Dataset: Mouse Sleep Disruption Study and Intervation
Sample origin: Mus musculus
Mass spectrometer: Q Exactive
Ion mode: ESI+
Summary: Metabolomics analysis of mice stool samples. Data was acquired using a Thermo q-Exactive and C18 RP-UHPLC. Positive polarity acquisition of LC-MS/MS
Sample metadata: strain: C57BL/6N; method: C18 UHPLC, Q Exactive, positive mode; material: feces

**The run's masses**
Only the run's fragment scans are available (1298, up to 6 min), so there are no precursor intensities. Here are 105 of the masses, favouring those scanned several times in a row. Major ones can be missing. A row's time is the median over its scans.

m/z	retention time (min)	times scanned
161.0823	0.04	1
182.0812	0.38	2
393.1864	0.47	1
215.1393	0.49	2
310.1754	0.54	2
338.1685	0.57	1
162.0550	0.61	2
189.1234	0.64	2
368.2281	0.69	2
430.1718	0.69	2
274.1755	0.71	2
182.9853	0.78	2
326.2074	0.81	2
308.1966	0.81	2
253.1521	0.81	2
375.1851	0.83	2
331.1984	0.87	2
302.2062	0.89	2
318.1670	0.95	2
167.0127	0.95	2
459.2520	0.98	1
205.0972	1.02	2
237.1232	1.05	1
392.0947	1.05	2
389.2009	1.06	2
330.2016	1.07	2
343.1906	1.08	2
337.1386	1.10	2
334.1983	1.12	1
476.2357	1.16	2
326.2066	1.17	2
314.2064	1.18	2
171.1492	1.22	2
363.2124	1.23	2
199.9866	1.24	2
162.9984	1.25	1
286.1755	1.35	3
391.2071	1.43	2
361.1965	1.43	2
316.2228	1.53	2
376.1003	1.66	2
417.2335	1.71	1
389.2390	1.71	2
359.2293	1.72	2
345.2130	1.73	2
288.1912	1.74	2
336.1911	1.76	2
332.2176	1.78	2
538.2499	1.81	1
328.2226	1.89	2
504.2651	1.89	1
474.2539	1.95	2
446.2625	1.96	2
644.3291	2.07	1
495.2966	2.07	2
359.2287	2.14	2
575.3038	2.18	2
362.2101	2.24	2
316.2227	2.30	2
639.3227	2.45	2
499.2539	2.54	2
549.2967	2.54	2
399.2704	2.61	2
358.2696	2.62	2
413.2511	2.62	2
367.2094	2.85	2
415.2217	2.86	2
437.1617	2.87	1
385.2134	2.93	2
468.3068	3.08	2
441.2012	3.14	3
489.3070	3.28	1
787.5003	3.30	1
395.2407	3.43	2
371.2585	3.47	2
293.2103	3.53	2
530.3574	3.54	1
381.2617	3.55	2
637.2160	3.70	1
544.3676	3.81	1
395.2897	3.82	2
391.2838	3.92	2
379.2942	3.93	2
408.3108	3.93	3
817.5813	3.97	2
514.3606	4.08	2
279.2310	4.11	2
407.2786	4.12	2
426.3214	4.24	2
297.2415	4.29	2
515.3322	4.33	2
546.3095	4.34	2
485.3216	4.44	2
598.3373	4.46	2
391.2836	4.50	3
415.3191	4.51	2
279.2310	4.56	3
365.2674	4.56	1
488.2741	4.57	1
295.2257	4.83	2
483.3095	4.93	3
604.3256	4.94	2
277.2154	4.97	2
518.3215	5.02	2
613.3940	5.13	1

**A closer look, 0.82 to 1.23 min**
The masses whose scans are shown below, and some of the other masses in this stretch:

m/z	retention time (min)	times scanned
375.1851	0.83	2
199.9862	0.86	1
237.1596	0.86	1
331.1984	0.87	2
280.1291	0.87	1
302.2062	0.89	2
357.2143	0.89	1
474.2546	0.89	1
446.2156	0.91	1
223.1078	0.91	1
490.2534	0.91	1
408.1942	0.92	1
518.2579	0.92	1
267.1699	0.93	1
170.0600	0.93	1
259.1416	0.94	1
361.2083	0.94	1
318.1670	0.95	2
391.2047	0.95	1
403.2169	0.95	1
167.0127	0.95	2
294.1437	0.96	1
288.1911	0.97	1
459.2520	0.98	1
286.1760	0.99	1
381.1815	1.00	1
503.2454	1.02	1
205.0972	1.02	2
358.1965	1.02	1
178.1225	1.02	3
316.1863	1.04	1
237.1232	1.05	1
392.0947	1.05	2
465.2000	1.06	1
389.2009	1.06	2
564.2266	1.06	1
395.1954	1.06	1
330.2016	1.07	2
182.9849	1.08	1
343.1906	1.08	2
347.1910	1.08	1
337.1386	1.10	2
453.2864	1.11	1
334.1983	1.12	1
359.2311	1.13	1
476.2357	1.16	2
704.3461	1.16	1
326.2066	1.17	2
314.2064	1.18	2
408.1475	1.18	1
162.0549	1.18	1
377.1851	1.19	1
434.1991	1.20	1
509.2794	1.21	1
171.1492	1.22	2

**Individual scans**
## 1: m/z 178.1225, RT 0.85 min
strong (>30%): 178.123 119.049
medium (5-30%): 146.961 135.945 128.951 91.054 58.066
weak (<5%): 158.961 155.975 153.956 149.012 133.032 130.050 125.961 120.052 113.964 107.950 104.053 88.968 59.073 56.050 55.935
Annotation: Likely trimethyl(phenacyl)azanium, C[N+](C)(C)CC(=O)c1ccccc1 (C11H16NO, [M]+).
Assigned peaks:
- 58.066: C3H8N+ dimethyliminium
- 91.054: C7H7+
- 119.049: C8H7O+ (*CC(=O)c1ccccc1)
- 178.123: C11H16NO+ (precursor)
Possible structures for C11H16NO [M]+ (probability):
- trimethyl(phenacyl)azanium, C[N+](C)(C)CC(=O)c1ccccc1 (0.75)
- something else (0.25)

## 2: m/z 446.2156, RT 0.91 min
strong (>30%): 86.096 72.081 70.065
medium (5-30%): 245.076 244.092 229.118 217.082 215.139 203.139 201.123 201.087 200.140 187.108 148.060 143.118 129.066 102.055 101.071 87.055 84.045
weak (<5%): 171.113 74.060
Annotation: Small ions: 129.066 C5H9N2O2+, 102.055 C4H8NO2+, 101.071 C4H9N2O+, 87.055 C3H7N2O+, 86.096 C5H12N+, 84.045 C4H6NO+, 72.081 C4H10N+, 70.065 C4H8N+. Often a marker: 86.096 (leucine or isoleucine immonium), 84.045 (glutamate or glutamine fragment), 70.065 (proline immonium); isomers are possible.

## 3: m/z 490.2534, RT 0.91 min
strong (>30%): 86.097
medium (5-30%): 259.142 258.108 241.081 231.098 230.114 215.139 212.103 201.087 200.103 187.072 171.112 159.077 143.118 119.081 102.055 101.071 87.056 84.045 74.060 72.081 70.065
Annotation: Ion C20H36N5O9+, likely [M+H]+ of C20H35N5O9; structure open. A better scan would help confirm this.
Assigned peaks:
- 70.065: C4H8N+
- 72.081: C4H10N+
- 74.060: C3H8NO+
- 84.045: C4H6NO+
- 86.097: C5H12N+
- 87.056: C3H7N2O+
- 101.071: C4H9N2O+
- 102.055: C4H8NO2+
- 119.081: C4H11N2O2+
- 143.118: C7H15N2O+
- 159.077: C6H11N2O3+
- 171.112: C8H15N2O2+
- 187.072: C7H11N2O4+
- 200.103: C8H14N3O3+
- 201.087: C8H13N2O4+
- 212.103: C9H14N3O3+
- 215.139: C10H19N2O3+
- 230.114: C9H16N3O4+
- 231.098: C9H15N2O5+
- 241.081: C10H13N2O5+
- 258.108: C10H16N3O5+

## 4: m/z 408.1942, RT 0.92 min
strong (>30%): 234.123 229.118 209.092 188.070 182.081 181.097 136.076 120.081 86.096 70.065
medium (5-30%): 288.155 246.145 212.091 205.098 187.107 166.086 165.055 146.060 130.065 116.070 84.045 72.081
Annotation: Tentative composition C16H30N3O9+. A better scan would help confirm this.
Assigned peaks:
- 70.065: C4H8N+
- 72.081: C4H10N+
- 84.045: C4H6NO+
- 86.096: C5H12N+
- 116.070: C5H10NO2+
- 120.081: C8H10N+
- 130.065: C9H8N+
- 136.076: C8H10NO+
- 146.060: C9H8NO+
- 165.055: C9H9O3+
- 166.086: C9H12NO2+
- 181.097: C9H13N2O2+
- 182.081: C9H12NO3+
- 187.107: C8H15N2O3+
- 188.070: C11H10NO2+
- 205.098: C11H13N2O2+
- 209.092: C10H13N2O3+
- 212.091: C10H14NO4+
- 229.118: C10H17N2O4+
- 234.123: C14H18O3+•
- 246.145: C10H20N3O4+
- 288.155: C12H22N3O5+

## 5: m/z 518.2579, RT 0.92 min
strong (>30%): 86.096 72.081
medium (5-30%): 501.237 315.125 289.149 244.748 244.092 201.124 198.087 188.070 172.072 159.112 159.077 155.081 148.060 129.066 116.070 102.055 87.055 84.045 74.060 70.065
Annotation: Small ions: 129.066 C5H9N2O2+, 116.070 C5H10NO2+, 102.055 C4H8NO2+, 87.055 C3H7N2O+, 86.096 C5H12N+, 84.045 C4H6NO+, 74.060 C3H8NO+, 72.081 C4H10N+, 70.065 C4H8N+. Often a marker: 86.096 (leucine or isoleucine immonium), 84.045 (glutamate or glutamine fragment), 70.065 (proline immonium); isomers are possible.

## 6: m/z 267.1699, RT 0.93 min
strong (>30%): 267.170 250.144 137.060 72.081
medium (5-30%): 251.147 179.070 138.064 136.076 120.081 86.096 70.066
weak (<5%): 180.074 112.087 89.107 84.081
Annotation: Likely COc1cc(CCC(=O)NCCCCN)ccc1O (C14H22N2O3, [M+H]+). Class: Phenols.
Assigned peaks:
- 70.066: C4H8N+
- 72.081: C4H10N+ (*CCCCN)
- 86.096: C5H12N+
- 120.081: C8H10N+
- 136.076: C8H10NO+
- 137.060: C8H9O2+ (*Cc1ccc(O)c(OC)c1)
- 179.070: C10H11O3+ (*C(=O)CCc1ccc(O)c(OC)c1)
- 250.144: C14H20NO3+
- 267.170: C14H23N2O3+ (precursor)
Possible structures for C14H22N2O3 [M+H]+ (probability):
- COc1cc(CCC(=O)NCCCCN)ccc1O (0.75)
- something else (0.25)

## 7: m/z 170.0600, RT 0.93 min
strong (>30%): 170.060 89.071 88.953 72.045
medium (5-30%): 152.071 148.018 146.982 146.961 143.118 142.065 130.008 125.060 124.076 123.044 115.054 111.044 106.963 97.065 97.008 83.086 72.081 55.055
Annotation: Tentative composition C11H8NO+. The call may need more than this one scan. Much of the strong signal is not assigned to this ion.

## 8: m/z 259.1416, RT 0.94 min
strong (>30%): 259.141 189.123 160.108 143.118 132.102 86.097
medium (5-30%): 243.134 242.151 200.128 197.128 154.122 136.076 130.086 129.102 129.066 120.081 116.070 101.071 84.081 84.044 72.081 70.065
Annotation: Ion C13H20N2NaO2+, likely [M+Na]+ of C13H20N2O2; structure open. This ion alone may not settle the call.
Assigned peaks:
- 70.065: C4H8N+
- 72.081: C4H10N+
- 84.044: C4H6NO+
- 84.081: C5H10N+
- 86.097: C5H12N+
- 101.071: C4H9N2O+
- 116.070: C5H10NO2+
- 120.081: C8H10N+
- 129.066: C5H9N2O2+
- 129.102: C6H13N2O+
- 130.086: C6H12NO2+
- 132.102: C6H14NO2+
- 136.076: C8H10NO+
- 143.118: C7H15N2O+
- 154.122: C9H16NO+
- 197.128: C10H17N2O2+
- 200.128: C11H17N2Na+•
- 259.141: C13H20N2NaO2+ (precursor)

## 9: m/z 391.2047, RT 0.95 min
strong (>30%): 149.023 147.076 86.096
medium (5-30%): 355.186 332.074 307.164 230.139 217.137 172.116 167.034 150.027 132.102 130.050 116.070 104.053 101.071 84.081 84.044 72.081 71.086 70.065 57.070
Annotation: Formula candidates: C21H31N2O3S+ 0.18. Mass differences fit 2 H2O to 355.186. Small ions: 130.050 C5H8NO3+, 116.070 C5H10NO2+, 101.071 C4H9N2O+, 86.096 C5H12N+, 84.081 C5H10N+, 84.044 C4H6NO+, 72.081 C4H10N+, 71.086 C5H11+, 70.065 C4H8N+, 57.070 C4H9+. Often a marker: 86.096 (leucine or isoleucine immonium); isomers are possible.

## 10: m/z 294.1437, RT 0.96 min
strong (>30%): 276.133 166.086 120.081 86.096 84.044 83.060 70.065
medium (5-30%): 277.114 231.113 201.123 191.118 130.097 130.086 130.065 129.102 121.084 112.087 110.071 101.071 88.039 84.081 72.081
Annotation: Tentatively Gln-Phe, NC(=O)CCC(N)C(=O)NC(Cc1ccccc1)C(=O)O or a related isomer (C14H19N3O4, [M+H]+). Class: Carboxylic acids and derivatives.
Assigned peaks:
- 70.065: C4H8N+
- 72.081: C4H10N+
- 83.060: C4H7N2+
- 84.044: C4H6NO+
- 84.081: C5H10N+
- 86.096: C5H12N+
- 88.039: C3H6NO2+
- 101.071: C4H9N2O+
- 110.071: C5H8N3+
- 112.087: C5H10N3+
- 120.081: C8H10N+
- 129.102: C6H13N2O+
- 130.065: C9H8N+
- 130.086: C6H12NO2+
- 130.097: C5H12N3O+
- 166.086: C9H12NO2+
- 191.118: C11H15N2O+
- 201.123: C9H17N2O3+
- 231.113: C13H15N2O2+
- 276.133: C14H18N3O3+

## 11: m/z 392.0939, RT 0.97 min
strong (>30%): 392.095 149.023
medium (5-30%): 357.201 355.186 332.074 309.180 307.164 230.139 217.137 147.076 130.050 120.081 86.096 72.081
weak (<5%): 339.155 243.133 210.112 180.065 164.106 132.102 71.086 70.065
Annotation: Mass differences fit C2H4O2 to 332.074. Small ions: 130.050 C5H8NO3+, 120.081 C8H10N+, 86.096 C5H12N+, 72.081 C4H10N+, 71.086 C5H11+, 70.065 C4H8N+. Often a marker: 120.081 (phenylalanine immonium), 86.096 (leucine or isoleucine immonium); isomers are possible.

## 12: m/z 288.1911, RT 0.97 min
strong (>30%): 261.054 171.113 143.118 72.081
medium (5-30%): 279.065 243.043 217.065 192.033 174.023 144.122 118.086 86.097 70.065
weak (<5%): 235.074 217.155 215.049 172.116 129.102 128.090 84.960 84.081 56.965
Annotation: Tentatively Ala-Val-Val, CC(N)C(=O)NC(C(=O)NC(C(=O)O)C(C)C)C(C)C or a related isomer (C13H25N3O4, [M+H]+).
Assigned peaks:
- 70.065: C4H8N+
- 72.081: C4H10N+
- 84.081: C5H10N+
- 86.097: C5H12N+
- 118.086: C5H12NO2+
- 143.118: C7H15N2O+
- 171.113: C8H15N2O2+

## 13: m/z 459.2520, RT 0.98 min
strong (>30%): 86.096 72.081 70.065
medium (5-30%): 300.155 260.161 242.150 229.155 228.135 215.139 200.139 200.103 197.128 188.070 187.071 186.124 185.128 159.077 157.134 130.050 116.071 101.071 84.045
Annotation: Ion C19H35N6O7+, likely [M+H]+ of C19H34N6O7; structure open. A better scan would help confirm this.
Assigned peaks:
- 70.065: C4H8N+
- 72.081: C4H10N+
- 84.045: C4H6NO+
- 86.096: C5H12N+
- 101.071: C4H9N2O+
- 116.071: C5H10NO2+
- 130.050: C5H8NO3+
- 157.134: C8H17N2O+
- 159.077: C6H11N2O3+
- 185.128: C9H17N2O2+
- 186.124: C8H16N3O2+
- 187.071: C7H11N2O4+
- 188.070: C11H10NO2+
- 197.128: C10H17N2O2+
- 200.103: C8H14N3O3+
- 200.139: C9H18N3O2+
- 215.139: C10H19N2O3+
- 228.135: C10H18N3O3+
- 229.155: C11H21N2O3+
- 242.150: C11H20N3O3+
- 260.161: C11H22N3O4+
- 300.155: C13H22N3O5+

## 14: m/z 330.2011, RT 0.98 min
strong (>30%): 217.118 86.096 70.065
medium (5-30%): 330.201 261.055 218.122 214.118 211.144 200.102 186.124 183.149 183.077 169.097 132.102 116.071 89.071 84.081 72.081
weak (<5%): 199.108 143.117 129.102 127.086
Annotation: Ion C15H28N3O5+, likely [M+H]+ of C15H27N3O5; structure open.
Assigned peaks:
- 70.065: C4H8N+
- 72.081: C4H10N+
- 84.081: C5H10N+
- 86.096: C5H12N+
- 89.071: C3H9N2O+
- 116.071: C5H10NO2+
- 129.102: C6H13N2O+
- 132.102: C6H14NO2+
- 143.117: C7H15N2O+
- 169.097: C8H13N2O2+
- 183.077: C8H11N2O3+
- 183.149: C10H19N2O+
- 186.124: C8H16N3O2+
- 199.108: C9H15N2O3+
- 200.102: C8H14N3O3+
- 211.144: C11H19N2O2+
- 214.118: C9H16N3O3+
- 217.118: C9H17N2O4+
- 330.201: C15H28N3O5+ (precursor)
Possible structures for C15H27N3O5 [M+H]+ (probability):
- Ile-Pro-Thr, CCC(C)C(N)C(=O)N1CCCC1C(=O)NC(C(=O)O)C(C)O (0.07)
- Leu-Pro-Thr, CC(C)CC(N)C(=O)N1CCCC1C(=O)NC(C(=O)O)C(C)O (0.03)
- something else (0.90)

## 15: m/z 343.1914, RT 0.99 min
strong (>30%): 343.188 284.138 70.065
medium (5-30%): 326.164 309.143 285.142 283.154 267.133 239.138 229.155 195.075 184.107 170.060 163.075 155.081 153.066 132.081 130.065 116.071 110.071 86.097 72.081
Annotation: Mass differences fit NH3 to 326.164. Small ions: 132.081 C9H10N+, 130.065 C9H8N+, 116.071 C5H10NO2+, 86.097 C5H12N+, 72.081 C4H10N+, 70.065 C4H8N+. Often a marker: 130.065 (indole methylene), 86.097 (leucine or isoleucine immonium), 70.065 (proline immonium); isomers are possible.

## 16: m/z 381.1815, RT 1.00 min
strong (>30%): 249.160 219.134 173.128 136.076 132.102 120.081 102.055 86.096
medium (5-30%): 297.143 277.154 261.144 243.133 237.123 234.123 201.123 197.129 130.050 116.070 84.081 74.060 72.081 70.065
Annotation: Small ions: 130.050 C5H8NO3+, 120.081 C8H10N+, 116.070 C5H10NO2+, 102.055 C4H8NO2+, 86.096 C5H12N+, 84.081 C5H10N+, 74.060 C3H8NO+, 72.081 C4H10N+, 70.065 C4H8N+. Often a marker: 120.081 (phenylalanine immonium), 86.096 (leucine or isoleucine immonium), 70.065 (proline immonium); isomers are possible.

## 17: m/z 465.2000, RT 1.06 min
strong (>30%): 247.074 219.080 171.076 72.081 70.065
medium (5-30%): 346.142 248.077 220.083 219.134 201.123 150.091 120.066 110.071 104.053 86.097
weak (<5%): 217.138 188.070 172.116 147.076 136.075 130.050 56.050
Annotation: Ion C18H33N4O8S+, likely [M+H]+ of C18H32N4O8S; structure open.
Assigned peaks:
- 56.050: C3H6N+
- 70.065: C4H8N+
- 72.081: C4H10N+
- 86.097: C5H12N+
- 104.053: C4H10NS+
- 110.071: C5H8N3+
- 120.066: C4H10NO3+
- 130.050: C5H8NO3+
- 136.075: C8H10NO+
- 147.076: C5H11N2O3+
- 150.091: C9H12NO+
- 171.076: C7H11N2O3+
- 172.116: C9H18NS+
- 188.070: C11H10NO2+
- 201.123: C9H17N2O3+
- 217.138: C10H21N2OS+
- 219.134: C9H19N2O4+
Possible structures for C18H32N4O8S [M+H]+ (probability):
- CSCCC(NC(=O)C(N)CC(=O)O)C(=O)NC(C(=O)NC(C(=O)O)C(C)O)C(C)C (in silico) (0.15)
- something else (0.85)

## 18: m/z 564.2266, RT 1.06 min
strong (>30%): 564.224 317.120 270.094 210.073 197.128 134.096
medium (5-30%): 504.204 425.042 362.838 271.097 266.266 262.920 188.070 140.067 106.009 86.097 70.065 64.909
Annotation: Mass differences fit C2H4O2 to 504.204. Small ions: 134.096 C9H12N+, 86.097 C5H12N+, 70.065 C4H8N+. Often a marker: 86.097 (leucine or isoleucine immonium), 70.065 (proline immonium); isomers are possible.

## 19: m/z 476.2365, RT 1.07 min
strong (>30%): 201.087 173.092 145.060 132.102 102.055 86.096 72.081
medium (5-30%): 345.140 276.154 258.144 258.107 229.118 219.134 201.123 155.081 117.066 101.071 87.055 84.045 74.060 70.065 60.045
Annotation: Ion C19H34N5O9+, likely [M+H]+ of C19H33N5O9; structure open. Class: Polypeptides.
Assigned peaks:
- 60.045: C2H6NO+
- 70.065: C4H8N+
- 72.081: C4H10N+
- 74.060: C3H8NO+
- 84.045: C4H6NO+
- 86.096: C5H12N+
- 87.055: C3H7N2O+
- 101.071: C4H9N2O+
- 102.055: C4H8NO2+
- 117.066: C4H9N2O2+
- 132.102: C6H14NO2+
- 145.060: C5H9N2O3+
- 155.081: C7H11N2O2+
- 173.092: C7H13N2O3+
- 201.087: C8H13N2O4+
- 201.123: C9H17N2O3+
- 219.134: C9H19N2O4+
- 229.118: C10H17N2O4+
- 258.107: C10H16N3O5+
- 258.144: C11H20N3O4+
- 276.154: C11H22N3O5+
- 345.140: C13H21N4O7+

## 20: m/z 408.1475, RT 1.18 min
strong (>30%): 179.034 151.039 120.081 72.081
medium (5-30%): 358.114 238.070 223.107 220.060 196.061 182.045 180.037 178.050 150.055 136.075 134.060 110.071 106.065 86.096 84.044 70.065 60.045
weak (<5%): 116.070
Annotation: Ion C16H26NO11+, likely [M+H]+ of C16H25NO11; structure open. Class: Organooxygen compounds.
Assigned peaks:
- 60.045: C2H6NO+
- 70.065: C4H8N+
- 72.081: C4H10N+
- 84.044: C4H6NO+
- 86.096: C5H12N+
- 106.065: C7H8N+
- 116.070: C5H10NO2+
- 120.081: C8H10N+
- 134.060: C8H8NO+
- 136.075: C8H10NO+
- 150.055: C8H8NO2+
- 151.039: C8H7O3+
- 178.050: C9H8NO3+
- 179.034: C9H7O4+
- 182.045: C8H8NO4+
- 196.061: C9H10NO4+
- 220.060: C11H10NO4+
- 358.114: C15H20NO9+
Possible structures for C16H25NO11 [M+H]+ (probability):
- COC1(C(=O)O)CC(O)C(NC(C)=O)C(C(OC(C)=O)C(O)COC(C)=O)O1 (in silico) (0.06)
- COC1(C(=O)O)CC(OC(C)=O)C(NC(C)=O)C(C(O)C(O)COC(C)=O)O1 (0.03)
- COC(COC(C)=O)C(OC(C)=O)C1OC(O)(C(=O)O)CC(O)C1NC(C)=O (in silico) (0.03)
- something else (0.88)

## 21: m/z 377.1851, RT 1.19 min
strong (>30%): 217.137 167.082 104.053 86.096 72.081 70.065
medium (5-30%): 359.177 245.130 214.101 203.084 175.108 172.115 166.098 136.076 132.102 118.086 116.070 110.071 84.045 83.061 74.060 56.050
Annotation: Ion C15H29N4O5S+, likely [M+H]+ of C15H28N4O5S; structure open.
Assigned peaks:
- 56.050: C3H6N+
- 70.065: C4H8N+
- 72.081: C4H10N+
- 74.060: C3H8NO+
- 83.061: C4H7N2+
- 84.045: C4H6NO+
- 86.096: C5H12N+
- 104.053: C4H10NS+
- 110.071: C5H8N3+
- 116.070: C5H10NO2+
- 118.086: C5H12NO2+
- 132.102: C6H14NO2+
- 136.076: C8H10NO+
- 166.098: C8H12N3O+
- 167.082: C8H11N2O2+
- 172.115: C9H18NS+
- 175.108: C7H15N2O3+
- 203.084: C8H15N2O2S+
- 214.101: C9H16N3OS+
- 217.137: C10H21N2OS+
- 245.130: C14H17N2O2+
- 359.177: C15H27N4O4S+

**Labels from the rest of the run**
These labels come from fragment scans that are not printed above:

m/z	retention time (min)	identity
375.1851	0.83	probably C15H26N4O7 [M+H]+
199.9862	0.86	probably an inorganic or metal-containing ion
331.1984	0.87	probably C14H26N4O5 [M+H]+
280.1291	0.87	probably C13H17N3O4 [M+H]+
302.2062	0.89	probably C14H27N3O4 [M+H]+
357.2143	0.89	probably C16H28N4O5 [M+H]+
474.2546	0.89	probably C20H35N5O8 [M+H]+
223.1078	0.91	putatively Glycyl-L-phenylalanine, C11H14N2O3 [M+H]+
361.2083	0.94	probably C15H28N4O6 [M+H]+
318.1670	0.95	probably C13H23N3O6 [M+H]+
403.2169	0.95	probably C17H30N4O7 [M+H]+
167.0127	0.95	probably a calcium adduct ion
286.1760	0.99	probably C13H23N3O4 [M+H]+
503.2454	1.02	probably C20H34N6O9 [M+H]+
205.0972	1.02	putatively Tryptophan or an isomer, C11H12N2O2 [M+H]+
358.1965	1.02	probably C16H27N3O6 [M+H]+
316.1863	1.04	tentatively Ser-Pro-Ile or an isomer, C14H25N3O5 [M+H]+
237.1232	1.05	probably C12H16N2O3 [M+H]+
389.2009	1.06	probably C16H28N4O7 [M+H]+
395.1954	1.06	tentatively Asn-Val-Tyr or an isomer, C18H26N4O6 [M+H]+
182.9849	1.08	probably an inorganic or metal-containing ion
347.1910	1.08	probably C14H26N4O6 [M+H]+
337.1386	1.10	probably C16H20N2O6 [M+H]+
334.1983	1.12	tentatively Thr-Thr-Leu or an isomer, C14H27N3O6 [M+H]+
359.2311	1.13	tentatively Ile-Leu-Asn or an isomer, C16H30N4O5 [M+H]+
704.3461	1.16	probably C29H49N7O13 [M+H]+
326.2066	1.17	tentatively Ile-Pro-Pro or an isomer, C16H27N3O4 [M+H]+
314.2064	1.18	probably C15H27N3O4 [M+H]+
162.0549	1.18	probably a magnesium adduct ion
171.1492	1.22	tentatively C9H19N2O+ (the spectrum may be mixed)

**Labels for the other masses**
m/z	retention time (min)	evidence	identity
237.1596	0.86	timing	probably [M+H]+ of the molecule that gives 259.1416 (C13H20N2O2)
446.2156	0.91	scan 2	no label
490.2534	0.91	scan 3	probably C20H35N5O9 [M+H]+
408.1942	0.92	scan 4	tentatively C16H30N3O9+
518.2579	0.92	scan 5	no label
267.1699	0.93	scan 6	likely COc1cc(CCC(=O)NCCCCN)ccc1O, C14H22N2O3 [M+H]+
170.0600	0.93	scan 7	tentatively C11H8NO+ (the spectrum may be mixed)
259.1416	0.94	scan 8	probably C13H20N2O2 [M+Na]+
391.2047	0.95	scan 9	no label
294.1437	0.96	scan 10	tentatively Gln-Phe or an isomer, C14H19N3O4 [M+H]+
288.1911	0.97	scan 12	tentatively Ala-Val-Val or an isomer, C13H25N3O4 [M+H]+
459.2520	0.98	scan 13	probably C19H34N6O7 [M+H]+
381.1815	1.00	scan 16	no label
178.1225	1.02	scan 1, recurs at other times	likely trimethyl(phenacyl)azanium, C11H16NO [M]+ (perhaps background, or a peak's tail)
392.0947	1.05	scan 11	no label
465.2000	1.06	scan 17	probably C18H32N4O8S [M+H]+
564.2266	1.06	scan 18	no label
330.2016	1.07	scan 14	probably C15H27N3O5 [M+H]+
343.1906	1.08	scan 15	no label
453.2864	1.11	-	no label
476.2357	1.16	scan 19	probably C19H33N5O9 [M+H]+
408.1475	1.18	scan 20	probably C16H25NO11 [M+H]+
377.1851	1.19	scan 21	probably C15H28N4O5S [M+H]+
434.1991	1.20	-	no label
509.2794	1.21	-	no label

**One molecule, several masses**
- At 0.94 min, 2 masses probably come from one molecule, C13H20N2O2: 259.1416 [M+Na]+ and 237.1596 [M+H]+.